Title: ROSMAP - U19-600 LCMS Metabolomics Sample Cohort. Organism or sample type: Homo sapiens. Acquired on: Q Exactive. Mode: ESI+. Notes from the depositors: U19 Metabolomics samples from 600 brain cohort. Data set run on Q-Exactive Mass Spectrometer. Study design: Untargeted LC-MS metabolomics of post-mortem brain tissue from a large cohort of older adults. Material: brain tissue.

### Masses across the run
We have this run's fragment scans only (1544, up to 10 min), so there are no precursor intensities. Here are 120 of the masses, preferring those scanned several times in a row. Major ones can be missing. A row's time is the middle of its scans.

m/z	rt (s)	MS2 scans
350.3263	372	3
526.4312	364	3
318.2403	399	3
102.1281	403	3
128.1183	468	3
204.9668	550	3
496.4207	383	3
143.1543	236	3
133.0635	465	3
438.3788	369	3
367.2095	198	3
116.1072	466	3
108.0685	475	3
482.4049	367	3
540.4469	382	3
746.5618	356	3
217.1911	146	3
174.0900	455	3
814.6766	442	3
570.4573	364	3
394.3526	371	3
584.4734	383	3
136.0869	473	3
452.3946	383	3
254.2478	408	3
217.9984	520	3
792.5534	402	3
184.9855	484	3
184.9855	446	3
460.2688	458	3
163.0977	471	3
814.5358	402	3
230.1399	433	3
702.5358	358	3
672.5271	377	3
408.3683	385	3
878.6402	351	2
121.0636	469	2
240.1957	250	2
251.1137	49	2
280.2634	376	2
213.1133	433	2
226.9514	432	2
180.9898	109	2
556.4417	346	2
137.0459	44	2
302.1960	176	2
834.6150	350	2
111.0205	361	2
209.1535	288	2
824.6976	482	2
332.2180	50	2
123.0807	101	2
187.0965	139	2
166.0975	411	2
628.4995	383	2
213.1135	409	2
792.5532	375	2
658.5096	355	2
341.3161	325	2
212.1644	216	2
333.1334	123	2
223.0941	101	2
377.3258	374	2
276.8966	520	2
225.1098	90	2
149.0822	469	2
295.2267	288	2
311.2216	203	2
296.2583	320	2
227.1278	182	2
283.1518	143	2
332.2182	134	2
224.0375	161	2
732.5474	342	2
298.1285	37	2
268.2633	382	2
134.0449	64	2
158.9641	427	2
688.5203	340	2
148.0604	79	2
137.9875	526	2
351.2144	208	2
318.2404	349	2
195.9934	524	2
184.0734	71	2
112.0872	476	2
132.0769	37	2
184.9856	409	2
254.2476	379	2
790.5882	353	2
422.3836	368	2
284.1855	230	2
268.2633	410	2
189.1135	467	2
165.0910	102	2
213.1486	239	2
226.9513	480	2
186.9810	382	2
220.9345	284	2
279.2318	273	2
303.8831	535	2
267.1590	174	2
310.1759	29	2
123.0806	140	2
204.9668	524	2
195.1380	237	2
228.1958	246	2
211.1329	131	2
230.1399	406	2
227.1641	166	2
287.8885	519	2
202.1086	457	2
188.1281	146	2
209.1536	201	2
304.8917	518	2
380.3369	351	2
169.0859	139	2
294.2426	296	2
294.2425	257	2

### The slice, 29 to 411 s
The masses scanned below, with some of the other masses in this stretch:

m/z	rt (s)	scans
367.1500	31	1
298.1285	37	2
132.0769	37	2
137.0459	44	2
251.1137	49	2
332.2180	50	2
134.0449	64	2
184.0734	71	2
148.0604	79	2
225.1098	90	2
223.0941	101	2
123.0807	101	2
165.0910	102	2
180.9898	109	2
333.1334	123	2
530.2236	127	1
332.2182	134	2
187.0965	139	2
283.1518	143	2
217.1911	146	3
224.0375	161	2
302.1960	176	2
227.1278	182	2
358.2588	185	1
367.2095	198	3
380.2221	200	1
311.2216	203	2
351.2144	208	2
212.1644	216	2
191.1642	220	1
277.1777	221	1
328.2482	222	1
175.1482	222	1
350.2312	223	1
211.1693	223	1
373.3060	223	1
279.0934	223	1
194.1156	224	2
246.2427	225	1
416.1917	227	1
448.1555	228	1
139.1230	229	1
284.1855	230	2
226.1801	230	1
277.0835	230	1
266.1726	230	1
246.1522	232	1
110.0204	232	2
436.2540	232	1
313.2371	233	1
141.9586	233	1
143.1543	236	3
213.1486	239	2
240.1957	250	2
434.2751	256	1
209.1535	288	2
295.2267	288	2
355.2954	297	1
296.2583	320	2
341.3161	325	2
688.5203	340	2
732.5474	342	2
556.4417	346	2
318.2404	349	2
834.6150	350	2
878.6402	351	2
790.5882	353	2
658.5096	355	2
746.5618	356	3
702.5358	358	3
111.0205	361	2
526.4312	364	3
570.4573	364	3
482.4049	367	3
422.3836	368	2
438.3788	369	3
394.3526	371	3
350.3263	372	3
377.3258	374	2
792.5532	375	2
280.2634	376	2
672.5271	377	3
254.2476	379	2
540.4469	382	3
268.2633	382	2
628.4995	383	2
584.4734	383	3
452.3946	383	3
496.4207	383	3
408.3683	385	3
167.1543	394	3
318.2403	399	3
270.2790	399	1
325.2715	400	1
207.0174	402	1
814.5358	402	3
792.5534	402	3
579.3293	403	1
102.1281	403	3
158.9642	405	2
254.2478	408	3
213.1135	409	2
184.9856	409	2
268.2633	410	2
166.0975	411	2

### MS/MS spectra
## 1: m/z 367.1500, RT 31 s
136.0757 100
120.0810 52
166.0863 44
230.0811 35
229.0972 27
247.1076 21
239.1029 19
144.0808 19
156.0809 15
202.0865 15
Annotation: Likely formula C17H22N2O7 ([M+H]+, ion C17H23N2O7+).
Possible structures for C17H22N2O7 [M+H]+ (probability): Tryptophan 2-C-mannoside, NC(Cc1c(C2OC(CO)C(O)C(O)C2O)[nH]c2ccccc12)C(=O)O 0.28 | 1-beta-D-Glucopyranosyl-L-tryptophan, NC(Cc1cn(C2OC(CO)C(O)C(O)C2O)c2ccccc12)C(=O)O 0.07 | not listed 0.65
Peak formulas, by exact mass: m/z 120.0810 C8H10N+ | m/z 136.0757 C8H10NO+ | m/z 144.0808 C10H10N+ | m/z 156.0809 C11H10N+ | m/z 166.0863 C9H12NO2+ | m/z 202.0865 C12H12NO2+ loss of C5H11NO5 | m/z 229.0972 C13H13N2O2+ loss of C4H10O5 | m/z 230.0811 C13H12NO3+ loss of C4H11NO4 | m/z 239.1029 C11H15N2O4+ loss of C6H8O3 | m/z 247.1076 C13H15N2O3+ loss of C4H8O4

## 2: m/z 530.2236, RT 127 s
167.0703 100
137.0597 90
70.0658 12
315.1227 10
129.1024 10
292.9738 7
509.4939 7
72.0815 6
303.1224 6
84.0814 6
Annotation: Likely formula C24H32O12 ([M+NH4]+, ion C24H36NO12+).
Peak formulas, by exact mass: m/z 137.0597 C8H9O2+ | m/z 167.0703 C9H11O3+

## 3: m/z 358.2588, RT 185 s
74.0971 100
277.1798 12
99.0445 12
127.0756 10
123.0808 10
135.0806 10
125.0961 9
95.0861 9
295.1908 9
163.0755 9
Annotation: Ion formula probably C19H36NO5+.
Peak formulas, by exact mass: m/z 95.0861 C7H11+ | m/z 99.0445 C5H7O2+ | m/z 123.0808 C8H11O+ | m/z 125.0961 C8H13O+ | m/z 127.0756 C7H11O2+ | m/z 135.0806 C9H11O+ | m/z 163.0755 C10H11O2+ | m/z 277.1798 C17H25O3+ | m/z 295.1908 C17H27O4+

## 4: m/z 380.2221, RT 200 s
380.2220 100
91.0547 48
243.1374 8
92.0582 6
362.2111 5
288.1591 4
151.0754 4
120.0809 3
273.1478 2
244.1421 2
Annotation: Composition C24H30NO3+; not identified further. Class: Piperidines.
Peak formulas, by exact mass: m/z 91.0547 C7H7+ | m/z 120.0809 C8H10N+ | m/z 151.0754 C9H11O2+ | m/z 380.2220 C24H30NO3+ precursor

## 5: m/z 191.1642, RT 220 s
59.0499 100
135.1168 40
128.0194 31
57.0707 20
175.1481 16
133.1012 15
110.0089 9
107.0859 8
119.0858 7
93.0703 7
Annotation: Likely formula C10H22O3 ([M+H]+, ion C10H23O3+).
Possible structures for C10H22O3 [M+H]+ (probability): 1-(1-butoxypropan-2-yloxy)propan-2-ol, CCCCOCC(C)OCC(C)O 0.17 | not listed 0.83
Peak formulas, by exact mass: m/z 57.0707 C4H9+ loss of C6H14O3 | m/z 59.0499 C3H7O+ loss of C7H16O2 | m/z 93.0703 C7H9+ | m/z 107.0859 C8H11+

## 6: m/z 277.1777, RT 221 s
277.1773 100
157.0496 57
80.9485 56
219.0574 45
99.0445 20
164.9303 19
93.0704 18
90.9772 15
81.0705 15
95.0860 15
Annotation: Fragments with one fitting formula: 99.0445 C5H7O2+, 95.0860 C7H11+, 93.0704 C7H9+, 81.0705 C6H9+. Formula: undetermined. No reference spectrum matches.

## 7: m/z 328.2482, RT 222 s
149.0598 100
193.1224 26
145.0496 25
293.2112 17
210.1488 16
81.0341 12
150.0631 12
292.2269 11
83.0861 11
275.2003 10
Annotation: Ion formula probably C18H34NO4+.
Peak formulas, by exact mass: m/z 81.0341 C5H5O+ | m/z 83.0861 C6H11+ | m/z 145.0496 C6H9O4+ loss of C12H25N | m/z 149.0598 C9H9O2+ | m/z 210.1488 C12H20NO2+ loss of C6H14O2 | m/z 292.2269 C18H30NO2+ loss of 2 H2O | m/z 293.2112 C18H29O3+ loss of H2O + NH3

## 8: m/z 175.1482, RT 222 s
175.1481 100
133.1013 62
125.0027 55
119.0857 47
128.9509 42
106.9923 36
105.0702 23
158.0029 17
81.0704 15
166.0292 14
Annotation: Losses from the precursor: C3H6 to 133.1013, C4H8 to 119.0857. Fragments with one fitting formula: 133.1013 C10H13+, 119.0857 C9H11+, 105.0702 C8H9+, 81.0704 C6H9+. Formula: undetermined. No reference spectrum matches.

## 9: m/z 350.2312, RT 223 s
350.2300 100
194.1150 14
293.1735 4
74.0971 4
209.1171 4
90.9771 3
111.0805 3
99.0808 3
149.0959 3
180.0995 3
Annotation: Ion formula probably C18H33NNaO4+. A better scan would help confirm this.
Peak formulas, by exact mass: m/z 74.0971 C4H12N+ | m/z 99.0808 C6H11O+ | m/z 111.0805 C7H11O+ | m/z 149.0959 C10H13O+ | m/z 180.0995 C8H15NNaO2+ loss of C10H18O2 | m/z 194.1150 C9H17NNaO2+ loss of C9H16O2 | m/z 209.1171 C12H17O3+ | m/z 293.1735 C15H26NaO4+ loss of C3H7N | m/z 350.2300 C18H33NNaO4+ precursor

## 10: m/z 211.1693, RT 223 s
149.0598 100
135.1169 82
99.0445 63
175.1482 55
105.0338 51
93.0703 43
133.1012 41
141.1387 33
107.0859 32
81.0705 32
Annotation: Likely formula C13H22O2 ([M+H]+, ion C13H23O2+).
Peak formulas, by exact mass: m/z 81.0705 C6H9+ loss of C7H14O2 | m/z 93.0703 C7H9+ loss of C6H14O2 | m/z 99.0445 C5H7O2+ loss of C8H16 | m/z 107.0859 C8H11+ loss of C5H12O2 | m/z 133.1012 C10H13+ | m/z 135.1169 C10H15+ loss of C3H8O2 | m/z 175.1482 C13H19+ loss of 2 H2O

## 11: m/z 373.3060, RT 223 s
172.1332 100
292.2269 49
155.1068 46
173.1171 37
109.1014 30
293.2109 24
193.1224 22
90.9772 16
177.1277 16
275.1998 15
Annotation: Fragments with one fitting formula: 172.1332 C9H18NO2+, 155.1068 C9H15O2+, 109.1014 C8H13+. Formula: undetermined. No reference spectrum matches.

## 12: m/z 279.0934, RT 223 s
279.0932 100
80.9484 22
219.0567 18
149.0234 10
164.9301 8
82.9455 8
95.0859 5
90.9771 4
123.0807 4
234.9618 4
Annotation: Composition C18H16OP+; not identified further. A better scan would help confirm this.

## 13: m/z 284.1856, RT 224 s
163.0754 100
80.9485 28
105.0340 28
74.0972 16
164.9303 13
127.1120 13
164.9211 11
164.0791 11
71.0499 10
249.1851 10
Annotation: Likely formula C15H22O4 ([M+NH4]+, ion C15H26NO4+). Some main peaks are unassigned, so the spectrum may be mixed.

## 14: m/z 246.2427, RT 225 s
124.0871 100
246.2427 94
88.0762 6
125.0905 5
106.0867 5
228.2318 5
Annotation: Composition C14H32NO2+; not identified further.

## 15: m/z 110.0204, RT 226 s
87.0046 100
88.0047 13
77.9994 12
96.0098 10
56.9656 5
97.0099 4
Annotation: Reads as inorganic or metal-containing ion. A better scan would help confirm this.

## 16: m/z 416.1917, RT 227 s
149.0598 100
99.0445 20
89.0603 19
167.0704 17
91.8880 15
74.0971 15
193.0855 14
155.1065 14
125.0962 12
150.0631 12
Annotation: Likely formula C19H26O9 ([M+NH4]+, ion C19H30NO9+). Class: Benzene and substituted derivatives. A better scan would help confirm this.
Peak formulas, by exact mass: m/z 89.0603 C4H9O2+ | m/z 99.0445 C5H7O2+ | m/z 125.0962 C8H13O+ | m/z 149.0598 C9H9O2+ | m/z 155.1065 C9H15O2+ | m/z 167.0704 C9H11O3+ | m/z 193.0855 C11H13O3+

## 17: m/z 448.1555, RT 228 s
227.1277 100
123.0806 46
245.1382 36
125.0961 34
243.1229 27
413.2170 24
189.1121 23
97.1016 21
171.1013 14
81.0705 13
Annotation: Fragments with one fitting formula: 125.0961 C8H13O+, 123.0806 C8H11O+, 97.1016 C7H13+, 81.0705 C6H9+. Formula: undetermined. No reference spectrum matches.

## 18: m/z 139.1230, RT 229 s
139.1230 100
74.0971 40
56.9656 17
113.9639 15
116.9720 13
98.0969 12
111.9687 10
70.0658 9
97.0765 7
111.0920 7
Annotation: Composition C8H15N2+; not identified further. A better scan would help confirm this.
Possible structures for C8H14N2 [M+H]+ (probability): 3-(diethylamino)but-2-enenitrile, CCN(CC)C(C)=CC#N 0.28 | not listed 0.72
Peak formulas, by exact mass: m/z 70.0658 C4H8N+ loss of C4H7N | m/z 74.0971 C4H12N+ loss of C4H3N | m/z 97.0765 C5H9N2+ loss of C3H6 | m/z 98.0969 C6H12N+ loss of C2H3N | m/z 111.0920 C6H11N2+ loss of C2H4 | m/z 139.1230 C8H15N2+ precursor

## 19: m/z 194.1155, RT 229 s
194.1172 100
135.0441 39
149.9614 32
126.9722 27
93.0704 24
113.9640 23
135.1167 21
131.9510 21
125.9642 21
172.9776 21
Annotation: Reads as inorganic or metal-containing ion. A better scan would help confirm this.

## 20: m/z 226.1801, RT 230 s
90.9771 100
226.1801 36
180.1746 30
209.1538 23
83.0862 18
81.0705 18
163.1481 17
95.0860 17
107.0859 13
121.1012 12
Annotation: Ion formula probably C13H24NO2+.
Peak formulas, by exact mass: m/z 81.0705 C6H9+ loss of C7H15NO2 | m/z 83.0862 C6H11+ loss of C7H13NO2 | m/z 95.0860 C7H11+ loss of C6H13NO2 | m/z 107.0859 C8H11+ loss of C5H13NO2 | m/z 121.1012 C9H13+ loss of C4H11NO2 | m/z 163.1481 C12H19+ loss of CH5NO2 | m/z 180.1746 C12H22N+ loss of CH2O2 | m/z 209.1538 C13H21O2+ loss of NH3 | m/z 226.1801 C13H24NO2+ precursor

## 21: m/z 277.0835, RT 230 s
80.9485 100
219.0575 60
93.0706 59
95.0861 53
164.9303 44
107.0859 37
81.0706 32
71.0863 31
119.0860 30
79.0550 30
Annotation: Ion formula probably C13H18KO4+. This ion alone may not settle the call.
Peak formulas, by exact mass: m/z 71.0863 C5H11+ | m/z 79.0550 C6H7+ loss of C7H11KO4 | m/z 81.0706 C6H9+ loss of C7H9KO4 | m/z 93.0706 C7H9+ loss of C6H9KO4 | m/z 95.0861 C7H11+ loss of C6H7KO4 | m/z 107.0859 C8H11+ loss of C5H7KO4 | m/z 119.0860 C9H11+ loss of C4H7KO4

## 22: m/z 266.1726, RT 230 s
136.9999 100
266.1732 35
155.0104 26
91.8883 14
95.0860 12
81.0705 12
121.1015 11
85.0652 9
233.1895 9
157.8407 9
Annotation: Composition C13H25NNaO3+; not identified further. This ion alone may not settle the call.

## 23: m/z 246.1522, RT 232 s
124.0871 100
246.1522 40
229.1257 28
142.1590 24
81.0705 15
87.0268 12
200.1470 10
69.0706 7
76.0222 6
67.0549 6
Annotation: Composition C12H24NO2S+; not identified further.

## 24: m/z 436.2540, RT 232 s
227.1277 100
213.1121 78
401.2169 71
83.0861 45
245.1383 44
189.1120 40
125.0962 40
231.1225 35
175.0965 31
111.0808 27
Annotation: Ion formula probably C20H38NO9+.
Peak formulas, by exact mass: m/z 83.0861 C6H11+ | m/z 111.0808 C7H11O+ | m/z 125.0962 C8H13O+ | m/z 175.0965 C8H15O4+ | m/z 189.1120 C9H17O4+ | m/z 213.1121 C11H17O4+ | m/z 227.1277 C12H19O4+ | m/z 231.1225 C11H19O5+ | m/z 245.1383 C12H21O5+ loss of C8H17NO4 | m/z 401.2169 C20H33O8+ loss of H2O + NH3

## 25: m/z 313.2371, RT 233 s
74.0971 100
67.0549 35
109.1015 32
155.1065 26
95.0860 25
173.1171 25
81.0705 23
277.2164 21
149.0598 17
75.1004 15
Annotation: Likely formula C18H32O4 ([M+H]+, ion C18H33O4+).
Peak formulas, by exact mass: m/z 67.0549 C5H7+ | m/z 81.0705 C6H9+ | m/z 95.0860 C7H11+ | m/z 109.1015 C8H13+ | m/z 149.0598 C9H9O2+ | m/z 155.1065 C9H15O2+ loss of C9H18O2 | m/z 173.1171 C9H17O3+ loss of C9H16O | m/z 277.2164 C18H29O2+ loss of 2 H2O

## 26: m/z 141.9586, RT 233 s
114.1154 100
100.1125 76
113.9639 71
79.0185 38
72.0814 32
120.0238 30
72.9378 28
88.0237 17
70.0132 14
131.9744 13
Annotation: Probably not a sample metabolite as such: iron adduct ion, FeC3H4NO2+. A better scan would help confirm this.

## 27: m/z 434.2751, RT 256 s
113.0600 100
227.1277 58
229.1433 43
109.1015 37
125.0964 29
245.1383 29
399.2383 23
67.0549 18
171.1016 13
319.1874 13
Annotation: Likely formula C21H36O8 ([M+NH4]+, ion C21H40NO8+).
Peak formulas, by exact mass: m/z 67.0549 C5H7+ | m/z 109.1015 C8H13+ | m/z 113.0600 C6H9O2+ | m/z 125.0964 C8H13O+ | m/z 171.1016 C9H15O3+ | m/z 227.1277 C12H19O4+ | m/z 229.1433 C12H21O4+ | m/z 245.1383 C12H21O5+ loss of C9H19NO3 | m/z 399.2383 C21H35O7+ loss of H2O + NH3

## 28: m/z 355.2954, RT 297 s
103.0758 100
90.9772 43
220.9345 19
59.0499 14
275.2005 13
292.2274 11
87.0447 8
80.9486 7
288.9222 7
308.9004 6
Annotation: Composition C20H39N2O3+; not identified further. This ion alone may not settle the call.
Peak formulas, by exact mass: m/z 59.0499 C3H7O+ | m/z 87.0447 C4H7O2+ | m/z 103.0758 C5H11O2+ | m/z 292.2274 C18H30NO2+

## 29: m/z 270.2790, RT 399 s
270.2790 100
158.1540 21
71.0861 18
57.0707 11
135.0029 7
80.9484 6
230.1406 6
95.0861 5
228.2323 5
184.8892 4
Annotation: Likely formula C17H35NO ([M+H]+, ion C17H36NO+).
Peak formulas, by exact mass: m/z 57.0707 C4H9+ | m/z 71.0861 C5H11+ loss of C12H25NO | m/z 95.0861 C7H11+ | m/z 158.1540 C9H20NO+ loss of C8H16 | m/z 228.2323 C14H30NO+ loss of C3H6 | m/z 270.2790 C17H36NO+ precursor

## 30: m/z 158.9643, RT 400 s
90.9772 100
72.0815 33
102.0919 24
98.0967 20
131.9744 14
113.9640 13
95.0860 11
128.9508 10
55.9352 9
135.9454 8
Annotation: Reads as salt cluster ion. A better scan would help confirm this.

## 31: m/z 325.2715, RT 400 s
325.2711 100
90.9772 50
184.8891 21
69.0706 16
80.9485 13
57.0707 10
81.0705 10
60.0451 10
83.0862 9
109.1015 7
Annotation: Ion formula probably C18H38NaO3+. This ion alone may not settle the call.

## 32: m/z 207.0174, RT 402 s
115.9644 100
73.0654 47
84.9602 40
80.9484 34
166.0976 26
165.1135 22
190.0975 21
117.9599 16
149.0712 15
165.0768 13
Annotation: Reads as inorganic or metal-containing ion.

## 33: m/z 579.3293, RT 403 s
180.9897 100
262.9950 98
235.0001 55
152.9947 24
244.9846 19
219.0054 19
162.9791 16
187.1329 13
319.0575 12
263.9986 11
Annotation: Likely formula C28H51O10P ([M+H]+, ion C28H52O10P+).
Possible structures for C28H51O10P [M+H]+ (probability): CCCCOC(=O)CC(C(=O)OCCCC)P(=O)(OCCCC)C(CC(=O)OCCCC)C(=O)OCCCC (in silico) 0.18 | not listed 0.82
Peak formulas, by exact mass: m/z 152.9947 C3H6O5P+ | m/z 162.9791 C4H4O5P+ | m/z 180.9897 C4H6O6P+ | m/z 187.1329 C10H19O3+ | m/z 219.0054 C7H8O6P+ | m/z 235.0001 C7H8O7P+ | m/z 244.9846 C8H6O7P+ | m/z 262.9950 C8H8O8P+

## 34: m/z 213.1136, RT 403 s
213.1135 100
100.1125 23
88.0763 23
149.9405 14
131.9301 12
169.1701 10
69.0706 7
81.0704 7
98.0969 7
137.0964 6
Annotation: Ion formula probably C12H13N4+. This ion alone may not settle the call.

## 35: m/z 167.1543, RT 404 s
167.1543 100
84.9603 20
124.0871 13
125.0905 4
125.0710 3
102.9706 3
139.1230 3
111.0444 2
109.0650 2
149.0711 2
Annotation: Reads as inorganic or metal-containing ion. A better scan would help confirm this.

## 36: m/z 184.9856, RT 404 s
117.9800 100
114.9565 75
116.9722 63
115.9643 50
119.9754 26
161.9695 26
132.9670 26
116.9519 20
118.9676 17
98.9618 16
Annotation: Reads as inorganic or metal-containing ion. A better scan would help confirm this.

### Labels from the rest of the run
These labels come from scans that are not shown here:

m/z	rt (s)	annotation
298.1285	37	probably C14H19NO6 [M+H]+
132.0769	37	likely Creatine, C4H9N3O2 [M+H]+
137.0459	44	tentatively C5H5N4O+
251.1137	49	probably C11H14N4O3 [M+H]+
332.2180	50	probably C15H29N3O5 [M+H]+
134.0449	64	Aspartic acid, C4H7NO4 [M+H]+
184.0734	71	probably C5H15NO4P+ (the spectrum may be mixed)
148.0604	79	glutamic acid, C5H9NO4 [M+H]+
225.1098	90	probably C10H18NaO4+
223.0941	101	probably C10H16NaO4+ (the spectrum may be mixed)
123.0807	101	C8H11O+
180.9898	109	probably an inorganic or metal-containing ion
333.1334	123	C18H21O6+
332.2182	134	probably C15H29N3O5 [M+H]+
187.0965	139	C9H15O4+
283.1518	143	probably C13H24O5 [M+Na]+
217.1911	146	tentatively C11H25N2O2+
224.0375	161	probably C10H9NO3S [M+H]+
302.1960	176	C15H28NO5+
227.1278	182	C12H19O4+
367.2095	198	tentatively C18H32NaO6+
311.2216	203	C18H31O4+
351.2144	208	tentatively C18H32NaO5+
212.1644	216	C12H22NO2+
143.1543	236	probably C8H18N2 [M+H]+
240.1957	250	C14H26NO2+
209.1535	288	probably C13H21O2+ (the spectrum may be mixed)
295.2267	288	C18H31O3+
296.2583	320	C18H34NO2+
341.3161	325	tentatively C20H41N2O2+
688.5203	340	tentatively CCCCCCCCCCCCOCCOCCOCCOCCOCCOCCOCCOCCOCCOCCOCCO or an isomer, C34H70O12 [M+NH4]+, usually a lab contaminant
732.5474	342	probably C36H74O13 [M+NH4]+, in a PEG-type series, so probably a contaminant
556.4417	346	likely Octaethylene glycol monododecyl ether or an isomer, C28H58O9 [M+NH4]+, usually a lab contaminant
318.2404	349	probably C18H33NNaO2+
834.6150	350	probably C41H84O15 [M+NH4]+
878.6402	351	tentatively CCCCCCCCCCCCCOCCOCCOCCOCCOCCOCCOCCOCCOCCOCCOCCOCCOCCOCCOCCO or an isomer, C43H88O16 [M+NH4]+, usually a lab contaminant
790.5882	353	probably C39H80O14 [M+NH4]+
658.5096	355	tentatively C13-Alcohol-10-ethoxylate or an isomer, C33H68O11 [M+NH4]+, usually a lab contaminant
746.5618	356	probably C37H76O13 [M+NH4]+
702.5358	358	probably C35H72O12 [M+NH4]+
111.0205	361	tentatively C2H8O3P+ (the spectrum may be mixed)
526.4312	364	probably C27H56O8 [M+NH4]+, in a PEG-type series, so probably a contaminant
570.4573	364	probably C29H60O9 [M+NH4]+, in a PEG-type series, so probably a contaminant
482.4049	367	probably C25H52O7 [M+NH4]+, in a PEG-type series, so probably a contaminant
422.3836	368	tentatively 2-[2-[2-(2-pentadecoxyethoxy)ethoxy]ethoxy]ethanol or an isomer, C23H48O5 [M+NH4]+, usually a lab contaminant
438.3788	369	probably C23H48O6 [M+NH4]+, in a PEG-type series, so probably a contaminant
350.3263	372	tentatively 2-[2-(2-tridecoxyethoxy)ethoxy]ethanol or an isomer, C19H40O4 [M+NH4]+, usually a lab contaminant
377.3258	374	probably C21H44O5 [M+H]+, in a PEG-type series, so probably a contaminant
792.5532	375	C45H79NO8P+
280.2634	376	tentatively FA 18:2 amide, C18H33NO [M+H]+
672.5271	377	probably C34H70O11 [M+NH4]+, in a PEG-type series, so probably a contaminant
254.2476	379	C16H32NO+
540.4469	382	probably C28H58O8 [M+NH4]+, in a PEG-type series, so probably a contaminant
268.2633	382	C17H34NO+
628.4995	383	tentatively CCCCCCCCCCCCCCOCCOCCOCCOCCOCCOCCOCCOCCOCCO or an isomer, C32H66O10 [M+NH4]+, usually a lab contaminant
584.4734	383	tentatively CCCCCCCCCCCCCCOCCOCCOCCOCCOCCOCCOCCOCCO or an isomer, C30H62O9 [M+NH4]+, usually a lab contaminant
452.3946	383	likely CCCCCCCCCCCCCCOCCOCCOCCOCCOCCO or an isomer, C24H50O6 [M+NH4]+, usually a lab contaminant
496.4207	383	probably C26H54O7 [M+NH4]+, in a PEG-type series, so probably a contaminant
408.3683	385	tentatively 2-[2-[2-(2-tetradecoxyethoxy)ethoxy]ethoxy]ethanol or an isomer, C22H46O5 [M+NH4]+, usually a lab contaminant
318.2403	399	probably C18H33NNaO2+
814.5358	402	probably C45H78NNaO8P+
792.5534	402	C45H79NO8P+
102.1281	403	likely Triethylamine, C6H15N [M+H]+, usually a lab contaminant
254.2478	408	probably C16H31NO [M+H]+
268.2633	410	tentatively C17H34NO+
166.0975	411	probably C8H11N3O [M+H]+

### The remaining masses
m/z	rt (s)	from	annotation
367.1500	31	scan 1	probably C17H22N2O7 [M+H]+
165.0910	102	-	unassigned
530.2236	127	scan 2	probably C24H32O12 [M+NH4]+
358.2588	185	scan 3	tentatively C19H36NO5+
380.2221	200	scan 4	C24H30NO3+
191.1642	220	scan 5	probably C10H22O3 [M+H]+
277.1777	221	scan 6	unassigned
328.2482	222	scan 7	tentatively C18H34NO4+
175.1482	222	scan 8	unassigned
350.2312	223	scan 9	tentatively C18H33NNaO4+
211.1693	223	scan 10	probably C13H22O2 [M+H]+
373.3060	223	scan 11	unassigned
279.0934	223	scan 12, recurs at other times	probably C18H16OP+ (perhaps background, or a peak's tail)
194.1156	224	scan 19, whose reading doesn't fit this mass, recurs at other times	unassigned (perhaps background, or a peak's tail)
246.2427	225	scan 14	probably C14H32NO2+
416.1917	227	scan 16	probably C19H26O9 [M+NH4]+
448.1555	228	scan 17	unassigned
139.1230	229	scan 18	probably C8H15N2+
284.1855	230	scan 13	probably C15H22O4 [M+NH4]+ (the spectrum may be mixed)
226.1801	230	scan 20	tentatively C13H24NO2+
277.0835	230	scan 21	tentatively C13H18KO4+
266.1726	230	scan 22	probably C13H25NNaO3+
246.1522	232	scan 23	probably C12H24NO2S+
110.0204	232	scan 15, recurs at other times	probably an inorganic or metal-containing ion (perhaps background, or a peak's tail)
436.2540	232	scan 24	tentatively C20H38NO9+
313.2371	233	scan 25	probably C18H32O4 [M+H]+
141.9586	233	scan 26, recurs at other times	probably an iron adduct ion (perhaps background, or a peak's tail)
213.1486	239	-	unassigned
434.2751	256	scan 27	probably C21H36O8 [M+NH4]+
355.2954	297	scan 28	probably C20H39N2O3+
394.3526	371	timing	probably [M+NH4]+ of the molecule that gives 377.3258 (C21H44O5), in a PEG-type series, so probably a contaminant
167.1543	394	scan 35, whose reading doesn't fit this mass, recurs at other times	unassigned (perhaps background, or a peak's tail)
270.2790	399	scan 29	probably C17H35NO [M+H]+
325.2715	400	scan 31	tentatively C18H38NaO3+
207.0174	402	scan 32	probably an inorganic or metal-containing ion
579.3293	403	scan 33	probably C28H51O10P [M+H]+
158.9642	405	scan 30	probably a salt cluster ion
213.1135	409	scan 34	tentatively C12H13N4+
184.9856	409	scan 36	probably an inorganic or metal-containing ion

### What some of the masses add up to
- At 374 s, 2 masses probably come from one molecule, C21H44O5, in a PEG-type series, so probably a contaminant: 377.3258 [M+H]+ and 394.3526 [M+NH4]+.